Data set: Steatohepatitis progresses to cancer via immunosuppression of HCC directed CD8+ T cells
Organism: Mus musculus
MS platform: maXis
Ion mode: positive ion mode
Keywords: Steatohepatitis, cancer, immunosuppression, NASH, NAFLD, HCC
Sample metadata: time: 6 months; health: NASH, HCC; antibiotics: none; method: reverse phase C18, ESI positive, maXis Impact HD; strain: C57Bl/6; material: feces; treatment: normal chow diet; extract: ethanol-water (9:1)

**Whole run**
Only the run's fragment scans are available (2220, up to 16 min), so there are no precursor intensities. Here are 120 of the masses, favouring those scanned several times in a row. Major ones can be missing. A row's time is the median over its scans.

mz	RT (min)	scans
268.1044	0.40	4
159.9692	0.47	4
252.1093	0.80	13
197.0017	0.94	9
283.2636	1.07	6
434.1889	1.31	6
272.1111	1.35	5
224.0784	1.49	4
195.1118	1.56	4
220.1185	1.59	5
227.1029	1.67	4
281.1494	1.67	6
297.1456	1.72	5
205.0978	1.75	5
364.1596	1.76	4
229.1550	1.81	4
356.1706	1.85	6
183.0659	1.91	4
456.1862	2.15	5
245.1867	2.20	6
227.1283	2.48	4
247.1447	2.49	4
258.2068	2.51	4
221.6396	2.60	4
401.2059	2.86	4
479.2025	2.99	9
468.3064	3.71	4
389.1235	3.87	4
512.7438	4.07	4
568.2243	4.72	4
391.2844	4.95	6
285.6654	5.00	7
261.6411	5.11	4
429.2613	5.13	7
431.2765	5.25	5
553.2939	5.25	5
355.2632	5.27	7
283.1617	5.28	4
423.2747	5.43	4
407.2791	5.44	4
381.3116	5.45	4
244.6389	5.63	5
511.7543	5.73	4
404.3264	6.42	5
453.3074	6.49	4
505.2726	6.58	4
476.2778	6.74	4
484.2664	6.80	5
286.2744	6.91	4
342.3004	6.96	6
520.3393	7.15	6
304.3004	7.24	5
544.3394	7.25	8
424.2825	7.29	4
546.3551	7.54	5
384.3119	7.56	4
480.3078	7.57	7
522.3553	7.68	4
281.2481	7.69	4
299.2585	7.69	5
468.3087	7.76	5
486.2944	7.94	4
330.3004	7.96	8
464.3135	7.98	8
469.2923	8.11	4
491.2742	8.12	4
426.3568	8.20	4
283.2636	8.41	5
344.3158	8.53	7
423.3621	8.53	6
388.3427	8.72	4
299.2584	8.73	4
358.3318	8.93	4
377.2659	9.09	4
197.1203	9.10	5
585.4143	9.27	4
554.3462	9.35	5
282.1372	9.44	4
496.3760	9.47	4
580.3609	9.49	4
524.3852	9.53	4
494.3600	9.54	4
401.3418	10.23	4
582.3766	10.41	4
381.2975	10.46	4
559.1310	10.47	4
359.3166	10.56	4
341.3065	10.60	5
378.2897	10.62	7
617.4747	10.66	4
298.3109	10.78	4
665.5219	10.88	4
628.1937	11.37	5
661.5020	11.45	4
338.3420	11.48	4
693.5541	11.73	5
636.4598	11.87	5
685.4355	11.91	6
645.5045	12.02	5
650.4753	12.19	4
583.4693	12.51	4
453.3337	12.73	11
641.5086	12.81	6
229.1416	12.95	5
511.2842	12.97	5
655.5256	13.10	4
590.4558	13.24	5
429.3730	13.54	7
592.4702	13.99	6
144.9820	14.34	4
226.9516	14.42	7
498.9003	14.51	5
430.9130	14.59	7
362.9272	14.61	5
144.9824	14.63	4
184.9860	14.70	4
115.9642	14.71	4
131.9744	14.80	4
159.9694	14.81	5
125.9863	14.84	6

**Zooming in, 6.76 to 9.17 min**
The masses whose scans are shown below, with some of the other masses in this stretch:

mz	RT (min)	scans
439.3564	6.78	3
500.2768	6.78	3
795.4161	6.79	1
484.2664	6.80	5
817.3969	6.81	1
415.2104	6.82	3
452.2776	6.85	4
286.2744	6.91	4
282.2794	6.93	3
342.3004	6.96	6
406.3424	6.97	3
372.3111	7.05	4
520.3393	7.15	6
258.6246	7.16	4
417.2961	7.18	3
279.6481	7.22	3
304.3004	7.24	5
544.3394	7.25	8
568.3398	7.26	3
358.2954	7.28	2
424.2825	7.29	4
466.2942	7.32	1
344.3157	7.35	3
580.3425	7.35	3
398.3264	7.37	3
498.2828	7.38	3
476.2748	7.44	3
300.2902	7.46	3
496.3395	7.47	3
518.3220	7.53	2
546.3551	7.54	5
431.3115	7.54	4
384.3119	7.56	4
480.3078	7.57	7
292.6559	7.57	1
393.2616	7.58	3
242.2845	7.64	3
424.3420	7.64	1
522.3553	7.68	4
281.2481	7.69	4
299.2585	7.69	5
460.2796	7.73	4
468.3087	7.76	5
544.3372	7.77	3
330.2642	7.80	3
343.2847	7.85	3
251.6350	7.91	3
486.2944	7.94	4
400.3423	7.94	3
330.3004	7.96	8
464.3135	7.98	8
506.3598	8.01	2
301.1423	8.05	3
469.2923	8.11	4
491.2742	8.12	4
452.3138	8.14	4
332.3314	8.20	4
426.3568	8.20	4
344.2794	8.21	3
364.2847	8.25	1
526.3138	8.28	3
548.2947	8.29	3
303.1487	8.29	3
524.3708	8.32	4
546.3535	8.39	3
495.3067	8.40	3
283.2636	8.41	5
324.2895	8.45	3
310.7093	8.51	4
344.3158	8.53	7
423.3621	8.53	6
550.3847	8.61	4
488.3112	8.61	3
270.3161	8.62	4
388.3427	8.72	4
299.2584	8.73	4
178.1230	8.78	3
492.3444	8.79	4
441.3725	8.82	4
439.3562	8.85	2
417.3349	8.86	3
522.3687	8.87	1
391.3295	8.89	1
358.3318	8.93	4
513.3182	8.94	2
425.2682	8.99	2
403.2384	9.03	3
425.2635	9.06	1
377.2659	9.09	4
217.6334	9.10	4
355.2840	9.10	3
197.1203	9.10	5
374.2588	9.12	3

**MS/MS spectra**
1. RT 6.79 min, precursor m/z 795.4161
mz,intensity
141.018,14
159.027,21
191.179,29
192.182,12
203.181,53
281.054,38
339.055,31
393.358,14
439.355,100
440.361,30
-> [M+H]+ of C41H62O15; a weak lead is Betavulgaroside IV, CC1(C)CCC2(C(=O)O)CCC3(C)C(=CCC4C5(C)CCC(OC6OC(C(=O)O)C(O)C(OC(OCC(=O)O)C(O)C(=O)O)C6O)C(C)(C)C5CCC43C)C2C1 or something close to it. Estimated probability 0.65.
Peak assignments: 141.018 = C6H5O4+; 159.027 = C6H7O5+; 191.179 = C14H23+; 203.181 = C15H23+; 339.055 = C11H15O12+; 439.355 = C30H47O2+

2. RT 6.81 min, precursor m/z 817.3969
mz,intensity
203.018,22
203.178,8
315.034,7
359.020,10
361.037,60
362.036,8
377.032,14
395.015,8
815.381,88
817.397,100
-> Appears at about the same time as scan 1, and together they fit one molecule, C41H62O15, as [M+H]+ there and [M+Na]+ here. That would make the ion C41H62NaO15+.

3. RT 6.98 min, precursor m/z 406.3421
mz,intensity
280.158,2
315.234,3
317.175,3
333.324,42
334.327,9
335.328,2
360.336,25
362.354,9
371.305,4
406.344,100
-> Likely formula C24H43N3O2 ([M+H]+, ion C24H44N3O2+). Estimated probability 0.92. Class: Carboxylic acids and derivatives.
Peak assignments: 333.324 = C22H41N2+ (C2H3NO2 lost); 360.336 = C23H42N3+ (CH2O2 lost); 362.354 = C23H44N3+ (CO2 lost); 371.305 = C24H39N2O+ (H2O + NH3 lost); 406.344 = C24H44N3O2+ (precursor)

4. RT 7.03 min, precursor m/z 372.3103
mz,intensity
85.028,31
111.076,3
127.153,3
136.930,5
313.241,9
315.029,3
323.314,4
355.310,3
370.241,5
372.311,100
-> Composition C21H42NO4+; not identified further. Estimated probability 0.97. Class: Fatty Acyls.
Peak assignments: 85.028 = C4H5O2+; 313.241 = C18H33O4+ (C3H9N lost); 372.311 = C21H42NO4+ (precursor)

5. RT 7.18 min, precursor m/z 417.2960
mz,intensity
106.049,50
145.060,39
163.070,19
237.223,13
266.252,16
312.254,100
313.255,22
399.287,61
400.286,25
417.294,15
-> Likely formula C21H40N2O6 ([M+H]+, ion C21H41N2O6+). Estimated probability 0.97. Class: Carboxylic acids and derivatives.
Peak assignments: 106.049 = C3H8NO3+; 145.060 = C5H9N2O3+; 163.070 = C5H11N2O4+; 237.223 = C16H29O+; 312.254 = C18H34NO3+; 399.287 = C21H39N2O5+ (H2O lost); 417.294 = C21H41N2O6+ (precursor)
Candidates for C21H40N2O6 [M+H]+, with the chance of each: CCCCCCCCCCCCCC(O)CC(=O)NCC(=O)NC(CO)C(=O)O (in silico) 0.20; CC(C)CCCCCCCCCCC(O)CC(=O)NCC(=O)NC(CO)C(=O)O (in silico) 0.04; other 0.76

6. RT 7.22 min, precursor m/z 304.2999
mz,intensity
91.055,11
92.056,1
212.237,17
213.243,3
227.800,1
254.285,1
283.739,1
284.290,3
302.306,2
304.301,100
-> Benzododecinium, CCCCCCCCCCCC[N+](C)(C)Cc1ccccc1 or a close isomer (C21H38N, [M]+). Estimated probability 0.94. Class: Benzene and substituted derivatives.
Peak assignments: 91.055 = C7H7+; 212.237 = C14H30N+ (C7H8 lost); 254.285 = C17H36N+ (C4H2 lost); 304.301 = C21H38N+ (precursor)

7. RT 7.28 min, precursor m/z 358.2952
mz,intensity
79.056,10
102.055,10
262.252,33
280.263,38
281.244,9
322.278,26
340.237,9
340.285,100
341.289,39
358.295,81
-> Composition C20H40NO4+; not identified further. Estimated probability 1.00.
Peak assignments: 102.055 = C4H8NO2+; 262.252 = C18H32N+; 280.263 = C18H34NO+ (C2H6O3 lost); 340.285 = C20H38NO3+ (H2O lost); 358.295 = C20H40NO4+ (precursor)

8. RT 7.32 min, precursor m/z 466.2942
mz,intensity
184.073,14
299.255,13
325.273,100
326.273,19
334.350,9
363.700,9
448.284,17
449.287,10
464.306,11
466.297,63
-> Composition C22H45NO7P+; not identified further. Estimated probability 0.94. Class: Glycerophospholipids.
Peak assignments: 184.073 = C5H15NO4P+; 299.255 = C18H35O3+; 325.273 = C20H37O3+; 448.284 = C22H43NO6P+ (H2O lost); 466.297 = C22H45NO7P+ (precursor)

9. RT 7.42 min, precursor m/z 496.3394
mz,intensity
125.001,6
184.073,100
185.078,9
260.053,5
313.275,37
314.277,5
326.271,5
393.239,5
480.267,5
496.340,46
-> [M+H]+ of LPC 16:0, C24H50NO7P (rule-based lipid annotation).
Peak assignments: 125.001 = C2H6O4P+; 184.073 = C5H15NO4P+; 313.275 = C19H37O3+; 326.271 = C19H36NO3+; 393.239 = C19H38O6P+; 496.340 = C24H51NO7P+ (precursor)

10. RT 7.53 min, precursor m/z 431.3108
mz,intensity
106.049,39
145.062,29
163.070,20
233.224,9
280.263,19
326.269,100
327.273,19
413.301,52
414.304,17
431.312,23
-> Likely formula C22H42N2O6 ([M+H]+, ion C22H43N2O6+). Estimated probability 0.95. Class: Carboxylic acids and derivatives.
Peak assignments: 106.049 = C3H8NO3+; 145.062 = C5H9N2O3+; 163.070 = C5H11N2O4+; 280.263 = C18H34NO+; 326.269 = C19H36NO3+; 413.301 = C22H41N2O5+ (H2O lost); 431.312 = C22H43N2O6+ (precursor)
Candidates for C22H42N2O6 [M+H]+, with the chance of each: N-3-hydroxy-13-methyl-hexadecanoyl glycyl-serine, CC(C)CCCCCCCCCCCC(O)CC(=O)NCC(=O)NC(CO)C(=O)O 0.46; CCCCCCCCCCCCCCC(O)CC(=O)NCC(=O)NC(CO)C(=O)O (in silico) 0.04; other 0.50

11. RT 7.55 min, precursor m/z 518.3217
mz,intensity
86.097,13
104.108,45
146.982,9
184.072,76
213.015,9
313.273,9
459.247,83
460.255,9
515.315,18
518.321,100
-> Elutes with scan 9, and together they fit one molecule, C24H50NO7P, as [M+H]+ there and [M+Na]+ here. That would make the ion C24H50NNaO7P+.
Peak assignments: 86.097 = C5H12N+; 104.108 = C5H14NO+; 146.982 = C2H5NaO4P+; 313.273 = C19H37O3+; 459.247 = C21H41NaO7P+ (C3H9N lost); 518.321 = C24H50NNaO7P+ (precursor)

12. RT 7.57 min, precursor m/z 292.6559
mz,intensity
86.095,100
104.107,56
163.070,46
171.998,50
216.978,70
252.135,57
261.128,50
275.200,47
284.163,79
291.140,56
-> Low-mass fragments fit 86.095 C5H12N+. Often a marker: 86.095 (leucine or isoleucine immonium); isomers are possible. Formula: undetermined. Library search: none.

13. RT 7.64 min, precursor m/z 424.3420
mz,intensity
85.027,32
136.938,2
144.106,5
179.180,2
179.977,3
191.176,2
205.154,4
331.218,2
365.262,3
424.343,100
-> Composition C25H46NO4+; not identified further. Estimated probability 0.97. Class: Fatty Acyls.
Peak assignments: 85.027 = C4H5O2+; 179.180 = C13H23+; 424.343 = C25H46NO4+ (precursor)

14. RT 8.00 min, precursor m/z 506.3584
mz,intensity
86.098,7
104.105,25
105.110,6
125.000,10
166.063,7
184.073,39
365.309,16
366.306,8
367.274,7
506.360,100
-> Likely formula C26H52NO6P ([M+H]+, ion C26H53NO6P+). Estimated probability 0.97. Class: Glycerophospholipids.
Peak assignments: 86.098 = C5H12N+; 104.105 = C5H14NO+; 125.000 = C2H6O4P+; 166.063 = C5H13NO3P+; 184.073 = C5H15NO4P+; 365.309 = C23H41O3+; 506.360 = C26H53NO6P+ (precursor)

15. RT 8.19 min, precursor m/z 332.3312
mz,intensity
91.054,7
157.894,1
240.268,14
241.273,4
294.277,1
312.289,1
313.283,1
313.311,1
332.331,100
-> Benzyl-dimethyl-tetradecylammonium, CCCCCCCCCCCCCC[N+](C)(C)Cc1ccccc1 or a close isomer (C23H42N, [M]+). Estimated probability 0.96. Class: Benzene and substituted derivatives.
Peak assignments: 91.054 = C7H7+; 240.268 = C16H34N+ (C7H8 lost); 332.331 = C23H42N+ (precursor)

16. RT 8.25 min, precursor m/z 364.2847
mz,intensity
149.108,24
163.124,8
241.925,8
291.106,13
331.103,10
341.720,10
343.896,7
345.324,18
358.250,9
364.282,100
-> Ion formula probably C20H39NNaO3+. This ion alone may not settle the call.

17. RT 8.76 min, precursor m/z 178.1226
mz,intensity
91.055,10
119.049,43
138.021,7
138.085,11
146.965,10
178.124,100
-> Composition C11H16NO+; not identified further. Estimated probability 1.00.
Peak assignments: 91.055 = C7H7+ (C4H9NO lost); 119.049 = C8H7O+ (C3H9N lost); 178.124 = C11H16NO+ (precursor)

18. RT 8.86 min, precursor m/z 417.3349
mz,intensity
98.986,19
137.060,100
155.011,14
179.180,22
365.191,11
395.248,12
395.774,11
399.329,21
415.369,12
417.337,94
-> Ion formula probably C27H45O3+. Estimated probability 0.63.
Peak assignments: 137.060 = C8H9O2+; 179.180 = C13H23+; 399.329 = C27H43O2+ (H2O lost); 417.337 = C27H45O3+ (precursor)

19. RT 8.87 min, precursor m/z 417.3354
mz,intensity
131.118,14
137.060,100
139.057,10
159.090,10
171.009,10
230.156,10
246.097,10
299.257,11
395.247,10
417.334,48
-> Ion formula probably C27H45O3+. Estimated probability 0.75.
Peak assignments: 137.060 = C8H9O2+; 299.257 = C18H35O3+; 417.334 = C27H45O3+ (precursor)

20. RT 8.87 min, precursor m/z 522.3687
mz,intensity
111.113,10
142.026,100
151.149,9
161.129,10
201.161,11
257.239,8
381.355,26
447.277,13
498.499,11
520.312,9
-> Low-mass fragments fit 151.149 C11H19+. Formula: undetermined. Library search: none.

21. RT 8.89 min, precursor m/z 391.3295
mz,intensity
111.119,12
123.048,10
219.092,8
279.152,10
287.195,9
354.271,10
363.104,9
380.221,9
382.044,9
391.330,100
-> Ion formula probably C27H44Na+. This ion alone may not settle the call.

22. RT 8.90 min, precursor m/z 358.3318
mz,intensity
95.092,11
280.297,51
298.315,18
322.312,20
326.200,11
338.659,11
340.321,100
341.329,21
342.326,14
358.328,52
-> Composition C21H44NO3+; not identified further. Estimated probability 0.93.
Peak assignments: 280.297 = C19H38N+ (C2H6O3 lost); 322.312 = C21H40NO+ (2 H2O lost); 340.321 = C21H42NO2+ (H2O lost); 358.328 = C21H44NO3+ (precursor)

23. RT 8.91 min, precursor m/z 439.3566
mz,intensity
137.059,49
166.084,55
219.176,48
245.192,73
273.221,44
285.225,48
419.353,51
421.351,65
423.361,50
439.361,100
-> Ion formula probably C30H47O2+. Some main peaks are unassigned, so the spectrum may be mixed.

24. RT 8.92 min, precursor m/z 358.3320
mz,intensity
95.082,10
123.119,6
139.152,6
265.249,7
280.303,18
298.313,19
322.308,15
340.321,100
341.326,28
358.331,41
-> Likely formula C21H43NO3 ([M+H]+, ion C21H44NO3+). Estimated probability 0.84.
Peak assignments: 280.303 = C19H38N+ (C2H6O3 lost); 298.313 = C19H40NO+ (C2H4O2 lost); 322.308 = C21H40NO+ (2 H2O lost); 340.321 = C21H42NO2+ (H2O lost); 358.331 = C21H44NO3+ (precursor)

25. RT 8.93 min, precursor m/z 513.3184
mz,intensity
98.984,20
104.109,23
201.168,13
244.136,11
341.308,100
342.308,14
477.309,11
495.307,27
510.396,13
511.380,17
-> Tentatively the lipid LPG 18:0 (C24H49O9P, [M+H]+). Estimated probability 0.58.
Peak assignments: 98.984 = H4O4P+; 341.308 = C21H41O3+; 495.307 = C24H48O8P+ (H2O lost)

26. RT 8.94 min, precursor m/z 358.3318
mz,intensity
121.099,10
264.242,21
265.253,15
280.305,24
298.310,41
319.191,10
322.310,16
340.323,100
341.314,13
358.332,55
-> Ion formula probably C21H44NO3+. Estimated probability 0.86.
Peak assignments: 265.253 = C18H33O+; 298.310 = C19H40NO+ (C2H4O2 lost); 322.310 = C21H40NO+ (2 H2O lost); 340.323 = C21H42NO2+ (H2O lost); 358.332 = C21H44NO3+ (precursor)

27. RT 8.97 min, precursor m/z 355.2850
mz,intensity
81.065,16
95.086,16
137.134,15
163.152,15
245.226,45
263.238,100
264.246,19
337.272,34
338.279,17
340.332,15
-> Likely the lipid MG 18:2 (C21H38O4, [M+H]+). Estimated probability 0.89.
Peak assignments: 95.086 = C7H11+; 137.134 = C10H17+; 245.226 = C18H29+; 263.238 = C18H31O+ (C3H8O3 lost); 337.272 = C21H37O3+ (H2O lost)

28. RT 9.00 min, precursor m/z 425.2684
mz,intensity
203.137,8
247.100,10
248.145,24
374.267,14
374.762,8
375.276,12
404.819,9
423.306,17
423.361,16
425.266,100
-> Ion formula probably C20H42O7P+. A better scan would help confirm this.

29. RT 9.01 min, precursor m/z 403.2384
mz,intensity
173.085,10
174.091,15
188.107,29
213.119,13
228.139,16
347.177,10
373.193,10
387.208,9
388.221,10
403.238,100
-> Ion formula probably C26H31N2O2+. A better scan would help confirm this. Estimated probability 0.70.
Peak assignments: 174.091 = C11H12NO+; 188.107 = C12H14NO+; 228.139 = C15H18NO+; 347.177 = C22H23N2O2+ (C4H8 lost); 373.193 = C24H25N2O2+ (C2H6 lost); 387.208 = C25H27N2O2+ (CH4 lost); 403.238 = C26H31N2O2+ (precursor)

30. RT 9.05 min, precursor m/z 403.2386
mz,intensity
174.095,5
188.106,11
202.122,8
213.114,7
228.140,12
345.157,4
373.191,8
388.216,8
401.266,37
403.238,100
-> Ion formula probably C26H31N2O2+. A better scan would help confirm this. Estimated probability 0.70.
Peak assignments: 188.106 = C12H14NO+; 202.122 = C13H16NO+; 228.140 = C15H18NO+; 345.157 = C22H21N2O2+ (C4H10 lost); 373.191 = C24H25N2O2+ (C2H6 lost); 403.238 = C26H31N2O2+ (precursor)

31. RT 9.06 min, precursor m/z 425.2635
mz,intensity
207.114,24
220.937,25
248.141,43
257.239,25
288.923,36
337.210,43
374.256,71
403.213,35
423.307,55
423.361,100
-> Ion formula probably C20H42O7P+. A better scan would help confirm this. Some main peaks are unassigned, so the spectrum may be mixed.

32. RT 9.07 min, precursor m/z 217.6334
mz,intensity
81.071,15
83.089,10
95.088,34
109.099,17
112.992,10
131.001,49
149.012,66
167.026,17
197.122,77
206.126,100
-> Formula: undetermined. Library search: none.

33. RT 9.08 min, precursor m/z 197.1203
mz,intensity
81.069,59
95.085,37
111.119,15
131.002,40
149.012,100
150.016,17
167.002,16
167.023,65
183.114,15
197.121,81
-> Losses from the precursor: C3H2O3 to 111.119. Formula: undetermined. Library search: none.

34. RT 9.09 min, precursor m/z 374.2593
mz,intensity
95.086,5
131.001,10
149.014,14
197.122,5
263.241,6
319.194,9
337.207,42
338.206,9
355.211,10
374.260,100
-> Low-mass fragments fit 95.086 C7H11+. Formula: undetermined. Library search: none.

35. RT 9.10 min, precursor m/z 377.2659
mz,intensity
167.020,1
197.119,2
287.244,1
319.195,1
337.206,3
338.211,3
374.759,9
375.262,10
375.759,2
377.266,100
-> Comes out with scan 27, and together they fit one molecule, C21H38O4, as [M+H]+ there and [M+Na]+ here. That would make the ion C21H38NaO4+.

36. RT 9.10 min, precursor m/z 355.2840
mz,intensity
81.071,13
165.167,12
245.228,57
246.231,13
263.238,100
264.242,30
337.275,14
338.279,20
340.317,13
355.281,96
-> Composition C21H39O4+; not identified further. Estimated probability 1.00.
Peak assignments: 81.071 = C6H9+; 245.228 = C18H29+; 263.238 = C18H31O+ (C3H8O3 lost); 337.275 = C21H37O3+ (H2O lost); 355.281 = C21H39O4+ (precursor)

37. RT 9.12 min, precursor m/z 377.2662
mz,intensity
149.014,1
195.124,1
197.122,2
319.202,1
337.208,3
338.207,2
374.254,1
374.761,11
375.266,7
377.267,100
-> Appears at about the same time as scan 27, and together they fit one molecule, C21H38O4, as [M+H]+ there and [M+Na]+ here. So this ion is probably C21H38NaO4+.

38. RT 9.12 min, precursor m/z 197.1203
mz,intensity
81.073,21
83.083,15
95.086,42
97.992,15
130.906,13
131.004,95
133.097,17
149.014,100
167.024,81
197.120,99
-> Formula: undetermined. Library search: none.

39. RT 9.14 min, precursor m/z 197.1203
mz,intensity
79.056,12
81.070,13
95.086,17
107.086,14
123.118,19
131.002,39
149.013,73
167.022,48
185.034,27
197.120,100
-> Low-mass fragments fit 79.056 C6H7+. Formula: undetermined. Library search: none.

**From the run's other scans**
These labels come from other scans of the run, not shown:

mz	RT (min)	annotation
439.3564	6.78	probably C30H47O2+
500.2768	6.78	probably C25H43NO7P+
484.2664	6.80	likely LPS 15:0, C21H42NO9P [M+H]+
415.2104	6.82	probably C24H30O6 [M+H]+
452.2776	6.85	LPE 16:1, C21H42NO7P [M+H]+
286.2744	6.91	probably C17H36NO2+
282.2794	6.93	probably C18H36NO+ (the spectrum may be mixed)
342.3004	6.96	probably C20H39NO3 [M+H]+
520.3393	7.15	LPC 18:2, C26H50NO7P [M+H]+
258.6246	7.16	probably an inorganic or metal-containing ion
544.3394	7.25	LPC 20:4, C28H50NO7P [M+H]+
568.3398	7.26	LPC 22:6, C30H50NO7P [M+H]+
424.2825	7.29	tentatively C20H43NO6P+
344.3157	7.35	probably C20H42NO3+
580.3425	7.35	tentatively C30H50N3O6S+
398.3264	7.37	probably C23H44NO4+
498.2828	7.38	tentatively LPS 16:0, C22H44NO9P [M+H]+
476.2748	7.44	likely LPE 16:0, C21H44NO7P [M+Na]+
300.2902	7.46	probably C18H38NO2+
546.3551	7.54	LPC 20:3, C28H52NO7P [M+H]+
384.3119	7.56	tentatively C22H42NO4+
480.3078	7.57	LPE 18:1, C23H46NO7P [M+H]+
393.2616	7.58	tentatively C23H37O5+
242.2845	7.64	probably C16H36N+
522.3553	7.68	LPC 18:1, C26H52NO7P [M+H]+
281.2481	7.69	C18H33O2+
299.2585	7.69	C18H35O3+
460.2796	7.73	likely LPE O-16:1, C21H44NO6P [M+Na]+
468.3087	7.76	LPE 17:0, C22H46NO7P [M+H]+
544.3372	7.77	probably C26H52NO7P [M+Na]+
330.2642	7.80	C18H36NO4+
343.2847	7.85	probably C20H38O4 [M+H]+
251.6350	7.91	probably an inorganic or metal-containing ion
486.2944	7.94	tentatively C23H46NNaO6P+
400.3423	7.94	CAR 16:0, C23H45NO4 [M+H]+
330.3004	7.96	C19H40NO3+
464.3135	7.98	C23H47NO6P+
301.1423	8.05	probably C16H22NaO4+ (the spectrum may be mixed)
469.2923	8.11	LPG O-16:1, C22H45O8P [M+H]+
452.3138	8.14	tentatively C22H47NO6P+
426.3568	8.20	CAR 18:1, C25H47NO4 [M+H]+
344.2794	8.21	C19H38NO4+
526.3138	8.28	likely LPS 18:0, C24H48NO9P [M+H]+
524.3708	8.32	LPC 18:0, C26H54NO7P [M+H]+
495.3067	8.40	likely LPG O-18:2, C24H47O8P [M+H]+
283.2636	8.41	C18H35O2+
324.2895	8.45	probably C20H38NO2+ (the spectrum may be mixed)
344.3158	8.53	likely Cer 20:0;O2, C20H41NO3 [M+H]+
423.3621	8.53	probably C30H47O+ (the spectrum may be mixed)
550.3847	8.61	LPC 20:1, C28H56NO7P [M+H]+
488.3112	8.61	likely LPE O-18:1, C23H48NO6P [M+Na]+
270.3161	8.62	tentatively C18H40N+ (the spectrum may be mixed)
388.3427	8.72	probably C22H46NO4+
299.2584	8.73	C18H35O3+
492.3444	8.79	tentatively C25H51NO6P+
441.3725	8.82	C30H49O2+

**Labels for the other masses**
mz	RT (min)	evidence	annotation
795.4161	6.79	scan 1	tentatively Betavulgaroside IV or an isomer, C41H62O15 [M+H]+
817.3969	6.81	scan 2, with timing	probably [M+Na]+ of the molecule that gives 795.4161 (tentatively Betavulgaroside IV or an isomer)
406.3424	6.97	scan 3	probably C24H43N3O2 [M+H]+
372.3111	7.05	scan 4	C21H42NO4+
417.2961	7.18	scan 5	probably C21H40N2O6 [M+H]+
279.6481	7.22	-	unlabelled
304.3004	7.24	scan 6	Benzododecinium or an isomer, C21H38N [M]+, usually a lab contaminant
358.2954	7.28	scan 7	C20H40NO4+
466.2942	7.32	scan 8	C22H45NO7P+
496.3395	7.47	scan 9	LPC 16:0, C24H50NO7P [M+H]+
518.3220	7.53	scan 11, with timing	probably [M+Na]+ of the molecule that gives 496.3395 (LPC 16:0)
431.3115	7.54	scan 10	probably C22H42N2O6 [M+H]+
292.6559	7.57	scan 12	unlabelled
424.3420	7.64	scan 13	C25H46NO4+
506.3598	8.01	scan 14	probably C26H52NO6P [M+H]+
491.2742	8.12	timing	probably [M+Na]+ of the molecule that gives 469.2923 (LPG O-16:1)
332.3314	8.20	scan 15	Benzyl-dimethyl-tetradecylammonium or an isomer, C23H42N [M]+, usually a lab contaminant
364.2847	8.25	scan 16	tentatively C20H39NNaO3+
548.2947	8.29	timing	probably [M+Na]+ of the molecule that gives 526.3138 (likely LPS 18:0)
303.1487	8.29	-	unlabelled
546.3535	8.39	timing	probably [M+Na]+ of the molecule that gives 524.3708 (LPC 18:0)
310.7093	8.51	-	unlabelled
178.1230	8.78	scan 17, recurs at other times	C11H16NO+ (perhaps background, or a peak's tail)
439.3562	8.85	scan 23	tentatively C30H47O2+ (the spectrum may be mixed)
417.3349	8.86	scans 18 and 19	tentatively C27H45O3+
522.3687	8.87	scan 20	unlabelled
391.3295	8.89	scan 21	tentatively C27H44Na+
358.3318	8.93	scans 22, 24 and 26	probably C21H43NO3 [M+H]+
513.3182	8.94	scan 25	tentatively LPG 18:0, C24H49O9P [M+H]+
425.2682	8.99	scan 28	tentatively C20H42O7P+
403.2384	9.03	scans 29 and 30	tentatively C26H31N2O2+
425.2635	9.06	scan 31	tentatively C20H42O7P+ (the spectrum may be mixed)
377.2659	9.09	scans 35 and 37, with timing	probably [M+Na]+ of the molecule that gives 355.2840 (likely MG 18:2)
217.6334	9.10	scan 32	unlabelled
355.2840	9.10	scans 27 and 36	likely MG 18:2, C21H38O4 [M+H]+
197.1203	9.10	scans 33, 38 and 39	unlabelled
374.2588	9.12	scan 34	unlabelled

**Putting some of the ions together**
- At 6.79 min, 2 masses probably come from one molecule, tentatively Betavulgaroside IV or an isomer (C41H62O15): 795.4161 [M+H]+ and 817.3969 [M+Na]+.
- At 7.47 min, 2 masses probably come from one molecule, LPC 16:0 (C24H50NO7P): 496.3395 [M+H]+ and 518.3220 [M+Na]+.
- At 8.11 min, 2 masses probably come from one molecule, LPG O-16:1 (C22H45O8P): 469.2923 [M+H]+ and 491.2742 [M+Na]+.
- At 8.28 min, 2 masses probably come from one molecule, likely LPS 18:0 (C24H48NO9P): 526.3138 [M+H]+ and 548.2947 [M+Na]+.
- At 8.32 min, 2 masses probably come from one molecule, LPC 18:0 (C26H54NO7P): 524.3708 [M+H]+ and 546.3535 [M+Na]+.
- At 9.10 min, 2 masses probably come from one molecule, likely MG 18:2 (C21H38O4): 355.2840 [M+H]+ and 377.2659 [M+Na]+.